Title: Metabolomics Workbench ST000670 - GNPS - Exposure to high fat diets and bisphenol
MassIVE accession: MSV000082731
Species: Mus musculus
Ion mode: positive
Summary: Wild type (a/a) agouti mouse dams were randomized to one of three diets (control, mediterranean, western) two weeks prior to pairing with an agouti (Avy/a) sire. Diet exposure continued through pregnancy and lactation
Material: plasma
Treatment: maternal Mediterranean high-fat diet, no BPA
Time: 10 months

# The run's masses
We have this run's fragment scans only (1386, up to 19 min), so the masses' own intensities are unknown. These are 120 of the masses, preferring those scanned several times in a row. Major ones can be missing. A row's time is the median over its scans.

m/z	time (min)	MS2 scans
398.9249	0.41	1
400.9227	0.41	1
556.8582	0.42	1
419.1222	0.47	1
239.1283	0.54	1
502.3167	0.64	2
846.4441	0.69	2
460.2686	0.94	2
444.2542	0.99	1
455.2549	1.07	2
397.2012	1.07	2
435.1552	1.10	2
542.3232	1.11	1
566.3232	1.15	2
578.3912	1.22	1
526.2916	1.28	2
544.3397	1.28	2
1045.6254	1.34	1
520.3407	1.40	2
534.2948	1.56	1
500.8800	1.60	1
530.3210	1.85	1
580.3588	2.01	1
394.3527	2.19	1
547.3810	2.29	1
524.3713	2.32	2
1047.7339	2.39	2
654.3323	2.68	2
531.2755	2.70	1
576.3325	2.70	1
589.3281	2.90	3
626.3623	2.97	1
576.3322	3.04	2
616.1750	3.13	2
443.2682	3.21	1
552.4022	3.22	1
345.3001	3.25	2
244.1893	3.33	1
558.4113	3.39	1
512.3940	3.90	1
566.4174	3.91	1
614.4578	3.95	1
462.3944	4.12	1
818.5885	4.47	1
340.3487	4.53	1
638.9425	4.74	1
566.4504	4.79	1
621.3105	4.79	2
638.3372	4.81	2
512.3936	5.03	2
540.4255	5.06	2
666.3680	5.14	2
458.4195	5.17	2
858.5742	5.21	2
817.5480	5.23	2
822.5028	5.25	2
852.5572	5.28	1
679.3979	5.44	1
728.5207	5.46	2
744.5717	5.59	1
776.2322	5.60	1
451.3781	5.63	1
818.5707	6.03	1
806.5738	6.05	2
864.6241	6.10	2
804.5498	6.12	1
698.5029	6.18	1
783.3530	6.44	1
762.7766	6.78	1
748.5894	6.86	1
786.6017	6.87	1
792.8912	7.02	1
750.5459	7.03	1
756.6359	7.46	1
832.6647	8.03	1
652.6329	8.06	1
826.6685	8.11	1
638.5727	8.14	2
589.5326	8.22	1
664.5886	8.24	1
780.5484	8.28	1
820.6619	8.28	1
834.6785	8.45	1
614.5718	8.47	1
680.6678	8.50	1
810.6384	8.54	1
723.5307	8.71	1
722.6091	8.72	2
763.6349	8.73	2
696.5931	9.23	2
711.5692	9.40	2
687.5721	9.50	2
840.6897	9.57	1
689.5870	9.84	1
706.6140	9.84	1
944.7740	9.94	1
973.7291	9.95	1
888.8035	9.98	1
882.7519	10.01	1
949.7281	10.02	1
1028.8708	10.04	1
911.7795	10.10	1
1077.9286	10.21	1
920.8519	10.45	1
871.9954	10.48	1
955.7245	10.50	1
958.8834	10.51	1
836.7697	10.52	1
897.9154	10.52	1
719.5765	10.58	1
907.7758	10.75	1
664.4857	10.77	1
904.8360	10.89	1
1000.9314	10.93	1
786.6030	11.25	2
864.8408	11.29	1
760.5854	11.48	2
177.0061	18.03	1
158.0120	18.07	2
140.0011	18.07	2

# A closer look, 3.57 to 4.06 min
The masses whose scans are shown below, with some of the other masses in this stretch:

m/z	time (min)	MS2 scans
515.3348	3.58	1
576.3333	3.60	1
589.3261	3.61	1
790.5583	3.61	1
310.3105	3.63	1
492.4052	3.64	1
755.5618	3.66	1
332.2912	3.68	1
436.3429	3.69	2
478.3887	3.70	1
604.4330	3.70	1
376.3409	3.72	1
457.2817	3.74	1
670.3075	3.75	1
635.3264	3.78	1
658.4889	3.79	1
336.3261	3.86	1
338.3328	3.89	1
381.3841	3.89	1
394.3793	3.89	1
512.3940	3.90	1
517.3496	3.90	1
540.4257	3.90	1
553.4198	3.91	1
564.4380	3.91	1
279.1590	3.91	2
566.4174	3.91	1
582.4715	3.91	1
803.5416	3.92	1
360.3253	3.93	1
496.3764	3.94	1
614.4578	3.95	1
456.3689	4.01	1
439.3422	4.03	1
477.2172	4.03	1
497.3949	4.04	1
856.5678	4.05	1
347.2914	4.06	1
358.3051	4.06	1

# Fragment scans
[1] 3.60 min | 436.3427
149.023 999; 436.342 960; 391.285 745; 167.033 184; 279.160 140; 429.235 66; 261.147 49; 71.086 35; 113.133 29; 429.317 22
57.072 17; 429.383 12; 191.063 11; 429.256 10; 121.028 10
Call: C26H46NO4+; most likely C26H42O4 as [M+NH4]+. No structure assigned. Confidence 0.94. Likely class: Benzene and substituted derivatives.
Peak formulas, by exact mass:
436.342 precursor
391.285 C24H39O4+ loss of C2H7N
279.160 C16H23O4+
167.033 C8H7O4+
149.023 C8H5O3+

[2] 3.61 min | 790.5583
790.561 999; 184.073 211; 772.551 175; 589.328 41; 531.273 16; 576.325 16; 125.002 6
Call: C42H81NO10P+; most likely C42H80NO10P as [M+H]+. No structure assigned. Confidence 0.78. Likely class: Glycerophospholipids.
Peak formulas, by exact mass:
790.561 precursor
772.551 C42H79NO9P+ loss of H2O
576.325 C28H51NO9P+
184.073 C5H15NO4P+

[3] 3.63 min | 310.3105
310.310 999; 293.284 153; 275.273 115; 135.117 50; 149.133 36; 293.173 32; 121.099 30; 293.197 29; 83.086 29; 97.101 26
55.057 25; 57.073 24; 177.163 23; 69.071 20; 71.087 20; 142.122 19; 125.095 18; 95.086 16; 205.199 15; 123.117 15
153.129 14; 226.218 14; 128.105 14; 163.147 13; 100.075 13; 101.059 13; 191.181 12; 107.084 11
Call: Tentatively the lipid FA 20:1 amide (C20H39NO, [M+H]+). Confidence 0.58.
Peak formulas, by exact mass:
310.310 precursor
293.284 C20H37O+ loss of NH3
275.273 C20H35+ loss of H2O + NH3
226.218 C14H28NO+ loss of C6H12
163.147 C12H19+
153.129 C10H17O+
149.133 C11H17+
142.122 C8H16NO+
135.117 C10H15+
125.095 C8H13O+
123.117 C9H15+
107.084 C8H11+
100.075 C5H10NO+
97.101 C7H13+
95.086 C7H11+
83.086 C6H11+

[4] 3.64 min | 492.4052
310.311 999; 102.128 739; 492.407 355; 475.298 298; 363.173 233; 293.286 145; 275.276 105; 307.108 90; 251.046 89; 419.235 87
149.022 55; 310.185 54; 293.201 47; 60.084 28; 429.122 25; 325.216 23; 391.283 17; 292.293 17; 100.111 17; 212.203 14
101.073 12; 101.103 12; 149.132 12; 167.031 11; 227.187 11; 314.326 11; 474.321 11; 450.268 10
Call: Ion formula probably C30H54NO4+. A better scan would help confirm this. Confidence 0.78.
Peak formulas, by exact mass:
492.407 precursor
310.311 C20H40NO+
293.286 C20H37O+
275.276 C20H35+
102.128 C6H16N+

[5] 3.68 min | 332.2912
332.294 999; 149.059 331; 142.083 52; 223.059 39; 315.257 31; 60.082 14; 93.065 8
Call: Elutes with scan 3, and the two masses fit one molecule, C20H39NO, as [M+H]+ there and [M+Na]+ here. That would make the ion C20H39NNaO+.

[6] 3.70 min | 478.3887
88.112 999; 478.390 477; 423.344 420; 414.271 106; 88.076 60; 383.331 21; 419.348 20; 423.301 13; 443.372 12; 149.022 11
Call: The ion is C29H52NO4+. Confidence 0.96. Likely class: Steroids and steroid derivatives.
Peak formulas, by exact mass:
478.390 precursor
423.344 C26H47O4+ loss of C3H5N
88.112 C5H14N+
88.076 C4H10NO+

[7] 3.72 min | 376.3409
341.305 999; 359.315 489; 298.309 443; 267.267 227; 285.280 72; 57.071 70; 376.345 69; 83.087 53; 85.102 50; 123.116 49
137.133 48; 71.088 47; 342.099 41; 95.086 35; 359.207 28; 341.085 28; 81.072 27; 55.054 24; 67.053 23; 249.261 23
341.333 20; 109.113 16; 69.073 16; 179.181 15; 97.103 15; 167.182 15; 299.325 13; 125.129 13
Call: The ion is C21H46NO4+. Confidence 1.00. Likely class: Glycerolipids.
Peak formulas, by exact mass:
376.345 precursor
359.315 C21H43O4+ loss of NH3
341.305 C21H41O3+ loss of H2O + NH3
298.309 C19H40NO+ loss of C2H6O3
285.280 C18H37O2+ loss of C3H9NO2
267.267 C18H35O+
137.133 C10H17+
123.116 C9H15+
85.102 C6H13+
57.071 C4H9+

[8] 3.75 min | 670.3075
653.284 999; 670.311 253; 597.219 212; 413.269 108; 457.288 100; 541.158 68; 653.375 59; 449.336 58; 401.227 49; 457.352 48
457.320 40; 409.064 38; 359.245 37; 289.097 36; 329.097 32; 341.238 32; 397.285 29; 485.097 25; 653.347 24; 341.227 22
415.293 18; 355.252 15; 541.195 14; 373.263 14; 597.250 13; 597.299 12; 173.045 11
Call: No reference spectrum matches. Candidate ion formulas, none certain: C32H48NO14+ 0.57. Top candidate: [M+NH4]+ of C32H44O14. Under C32H48NO14+: fragment formulas: 653.284 C32H45O14+, 597.219 C28H37O14+, 541.158 C24H29O14+, 413.269 C26H37O4+. Neutral losses: NH3 to 653.284.

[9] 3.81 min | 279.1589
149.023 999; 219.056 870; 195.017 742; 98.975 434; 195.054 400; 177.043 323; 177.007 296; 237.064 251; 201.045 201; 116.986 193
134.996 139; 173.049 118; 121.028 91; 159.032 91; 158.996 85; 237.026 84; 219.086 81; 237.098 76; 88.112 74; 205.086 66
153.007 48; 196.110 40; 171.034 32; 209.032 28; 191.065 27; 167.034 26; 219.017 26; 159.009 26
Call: C16H23O4+; most likely C16H22O4 as [M+H]+. No structure assigned. Much of the strong signal is not assigned to this ion.

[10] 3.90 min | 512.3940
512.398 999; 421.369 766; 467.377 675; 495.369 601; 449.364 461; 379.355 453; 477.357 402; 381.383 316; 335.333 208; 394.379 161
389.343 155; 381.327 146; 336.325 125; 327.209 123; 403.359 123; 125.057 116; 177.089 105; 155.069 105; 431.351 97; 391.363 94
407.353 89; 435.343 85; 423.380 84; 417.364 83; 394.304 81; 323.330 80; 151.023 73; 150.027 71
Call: C29H54NO6+; most likely C29H50O6 as [M+NH4]+. No structure assigned. Confidence 0.84.
Peak formulas, by exact mass:
512.398 precursor
495.369 C29H51O6+ loss of NH3
477.357 C29H49O5+ loss of H2O + NH3
467.377 C28H51O5+ loss of CH3NO
449.364 C28H49O4+ loss of CH5NO2
431.351 C28H47O3+
423.380 C27H51O3+ loss of C2H3NO3
421.369 C27H49O3+ loss of C2H5NO3
407.353 C26H47O3+
403.359 C27H47O2+
389.343 C26H45O2+
379.355 C25H47O2+
336.325 C22H42NO+
335.333 C23H43O+
323.330 C22H43O+
151.023 C4H7O6+

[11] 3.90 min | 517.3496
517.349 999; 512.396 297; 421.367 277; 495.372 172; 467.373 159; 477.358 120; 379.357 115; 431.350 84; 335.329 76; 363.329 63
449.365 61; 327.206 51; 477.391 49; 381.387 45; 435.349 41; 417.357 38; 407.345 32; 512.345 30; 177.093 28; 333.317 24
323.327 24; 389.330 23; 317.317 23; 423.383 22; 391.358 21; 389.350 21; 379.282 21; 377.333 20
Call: Elutes with scan 10, and the two masses fit one molecule, C29H50O6, as [M+NH4]+ there and [M+Na]+ here. That would make the ion C29H50NaO6+.

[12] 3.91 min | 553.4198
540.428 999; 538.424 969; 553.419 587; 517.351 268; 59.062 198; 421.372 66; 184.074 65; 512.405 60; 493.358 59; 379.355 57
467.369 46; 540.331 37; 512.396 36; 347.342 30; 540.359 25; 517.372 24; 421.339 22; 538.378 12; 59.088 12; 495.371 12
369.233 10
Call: Ion formula probably C31H57N2O6+. This ion alone may not settle the call. Much of the strong signal is not assigned to this ion.

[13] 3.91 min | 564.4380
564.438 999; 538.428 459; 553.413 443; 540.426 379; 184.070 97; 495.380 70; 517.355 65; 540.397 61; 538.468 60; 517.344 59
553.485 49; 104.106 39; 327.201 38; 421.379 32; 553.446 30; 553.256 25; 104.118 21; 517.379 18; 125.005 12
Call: Ion formula probably C30H63NO6P+.

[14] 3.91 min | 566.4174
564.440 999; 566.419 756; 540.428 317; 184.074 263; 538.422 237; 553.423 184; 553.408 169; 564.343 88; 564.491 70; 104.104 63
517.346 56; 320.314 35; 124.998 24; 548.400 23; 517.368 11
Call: Ion formula probably C29H61NO7P+. Much of the strong signal is not assigned to this ion.

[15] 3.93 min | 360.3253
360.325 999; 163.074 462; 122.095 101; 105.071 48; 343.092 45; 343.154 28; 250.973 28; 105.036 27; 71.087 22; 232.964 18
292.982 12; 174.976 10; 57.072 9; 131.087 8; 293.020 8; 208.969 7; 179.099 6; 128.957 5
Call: The ion is C24H42NO+.

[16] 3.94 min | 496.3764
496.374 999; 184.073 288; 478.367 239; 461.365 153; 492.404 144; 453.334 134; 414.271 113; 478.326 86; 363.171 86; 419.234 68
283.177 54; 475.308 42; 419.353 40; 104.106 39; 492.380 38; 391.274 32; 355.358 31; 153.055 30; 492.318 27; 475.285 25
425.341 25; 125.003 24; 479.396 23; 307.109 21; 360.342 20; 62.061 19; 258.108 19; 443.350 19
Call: Ion formula probably C25H55NO6P+. Confidence 0.64. Likely class: Glycerophospholipids.
Peak formulas, by exact mass:
496.374 precursor
478.367 C25H53NO5P+ loss of H2O
453.334 C23H50O6P+ loss of C2H5N
425.341 C22H50O5P+ loss of C3H5NO
355.358 C23H47O2+
184.073 C5H15NO4P+
153.055 C8H9O3+
62.061 C2H8NO+

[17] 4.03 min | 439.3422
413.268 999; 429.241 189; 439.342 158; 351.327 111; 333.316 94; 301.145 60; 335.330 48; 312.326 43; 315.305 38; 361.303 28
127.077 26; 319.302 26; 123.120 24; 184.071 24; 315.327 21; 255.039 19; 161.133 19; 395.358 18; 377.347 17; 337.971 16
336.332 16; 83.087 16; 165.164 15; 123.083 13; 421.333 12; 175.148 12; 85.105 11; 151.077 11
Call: The ion is C26H47O5+. This ion alone may not settle the call. Much of the strong signal is not assigned to this ion.

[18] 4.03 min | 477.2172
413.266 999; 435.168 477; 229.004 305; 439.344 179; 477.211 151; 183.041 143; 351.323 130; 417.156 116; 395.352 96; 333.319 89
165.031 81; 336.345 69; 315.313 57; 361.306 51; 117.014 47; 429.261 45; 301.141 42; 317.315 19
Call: Ion formula probably C22H39O7P2+. A better scan would help confirm this.

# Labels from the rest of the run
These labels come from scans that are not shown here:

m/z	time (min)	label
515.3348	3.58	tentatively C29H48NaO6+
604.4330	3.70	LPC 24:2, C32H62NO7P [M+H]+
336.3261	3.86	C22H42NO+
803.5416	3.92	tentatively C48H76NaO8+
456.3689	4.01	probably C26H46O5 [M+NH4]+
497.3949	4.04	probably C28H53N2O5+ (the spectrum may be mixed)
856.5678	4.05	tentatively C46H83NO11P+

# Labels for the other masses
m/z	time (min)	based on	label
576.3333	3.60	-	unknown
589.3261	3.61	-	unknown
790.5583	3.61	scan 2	probably C42H80NO10P [M+H]+
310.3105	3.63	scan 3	tentatively FA 20:1 amide, C20H39NO [M+H]+
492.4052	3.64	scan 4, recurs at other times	tentatively C30H54NO4+ (perhaps background, or a peak's tail)
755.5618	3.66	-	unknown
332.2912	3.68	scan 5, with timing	probably [M+Na]+ of the molecule that gives 310.3105 (tentatively FA 20:1 amide)
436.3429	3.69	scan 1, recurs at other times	probably C26H42O4 [M+NH4]+ (perhaps background, or a peak's tail)
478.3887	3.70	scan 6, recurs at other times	C29H52NO4+ (perhaps background, or a peak's tail)
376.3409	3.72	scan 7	C21H46NO4+
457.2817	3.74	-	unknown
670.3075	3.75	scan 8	unknown
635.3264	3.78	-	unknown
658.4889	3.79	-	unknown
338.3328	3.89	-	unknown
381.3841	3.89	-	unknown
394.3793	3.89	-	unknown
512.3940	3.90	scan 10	probably C29H50O6 [M+NH4]+
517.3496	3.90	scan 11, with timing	probably [M+Na]+ of the molecule that gives 512.3940 (C29H50O6)
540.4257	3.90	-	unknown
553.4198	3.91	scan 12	tentatively C31H57N2O6+ (the spectrum may be mixed)
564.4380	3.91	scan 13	tentatively C30H63NO6P+
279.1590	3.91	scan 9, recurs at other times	probably C16H22O4 [M+H]+ (the spectrum may be mixed) (perhaps background, or a peak's tail)
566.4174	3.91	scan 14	tentatively C29H61NO7P+ (the spectrum may be mixed)
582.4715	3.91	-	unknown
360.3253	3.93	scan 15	probably C24H42NO+
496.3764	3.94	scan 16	tentatively C25H55NO6P+
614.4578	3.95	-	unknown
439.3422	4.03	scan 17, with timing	probably [M+H]+ of the molecule that gives 456.3689 (C26H46O5)
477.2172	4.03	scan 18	tentatively C22H39O7P2+
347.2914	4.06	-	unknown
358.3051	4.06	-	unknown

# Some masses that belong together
- At 3.63 min, 2 masses probably come from one molecule, tentatively FA 20:1 amide (C20H39NO): 310.3105 [M+H]+ and 332.2912 [M+Na]+.
- At 3.90 min, 2 masses probably come from one molecule, C29H50O6: 512.3940 [M+NH4]+ and 517.3496 [M+Na]+.
- At 4.01 min, 2 masses probably come from one molecule, C26H46O5: 456.3689 [M+NH4]+ and 439.3422 [M+H]+.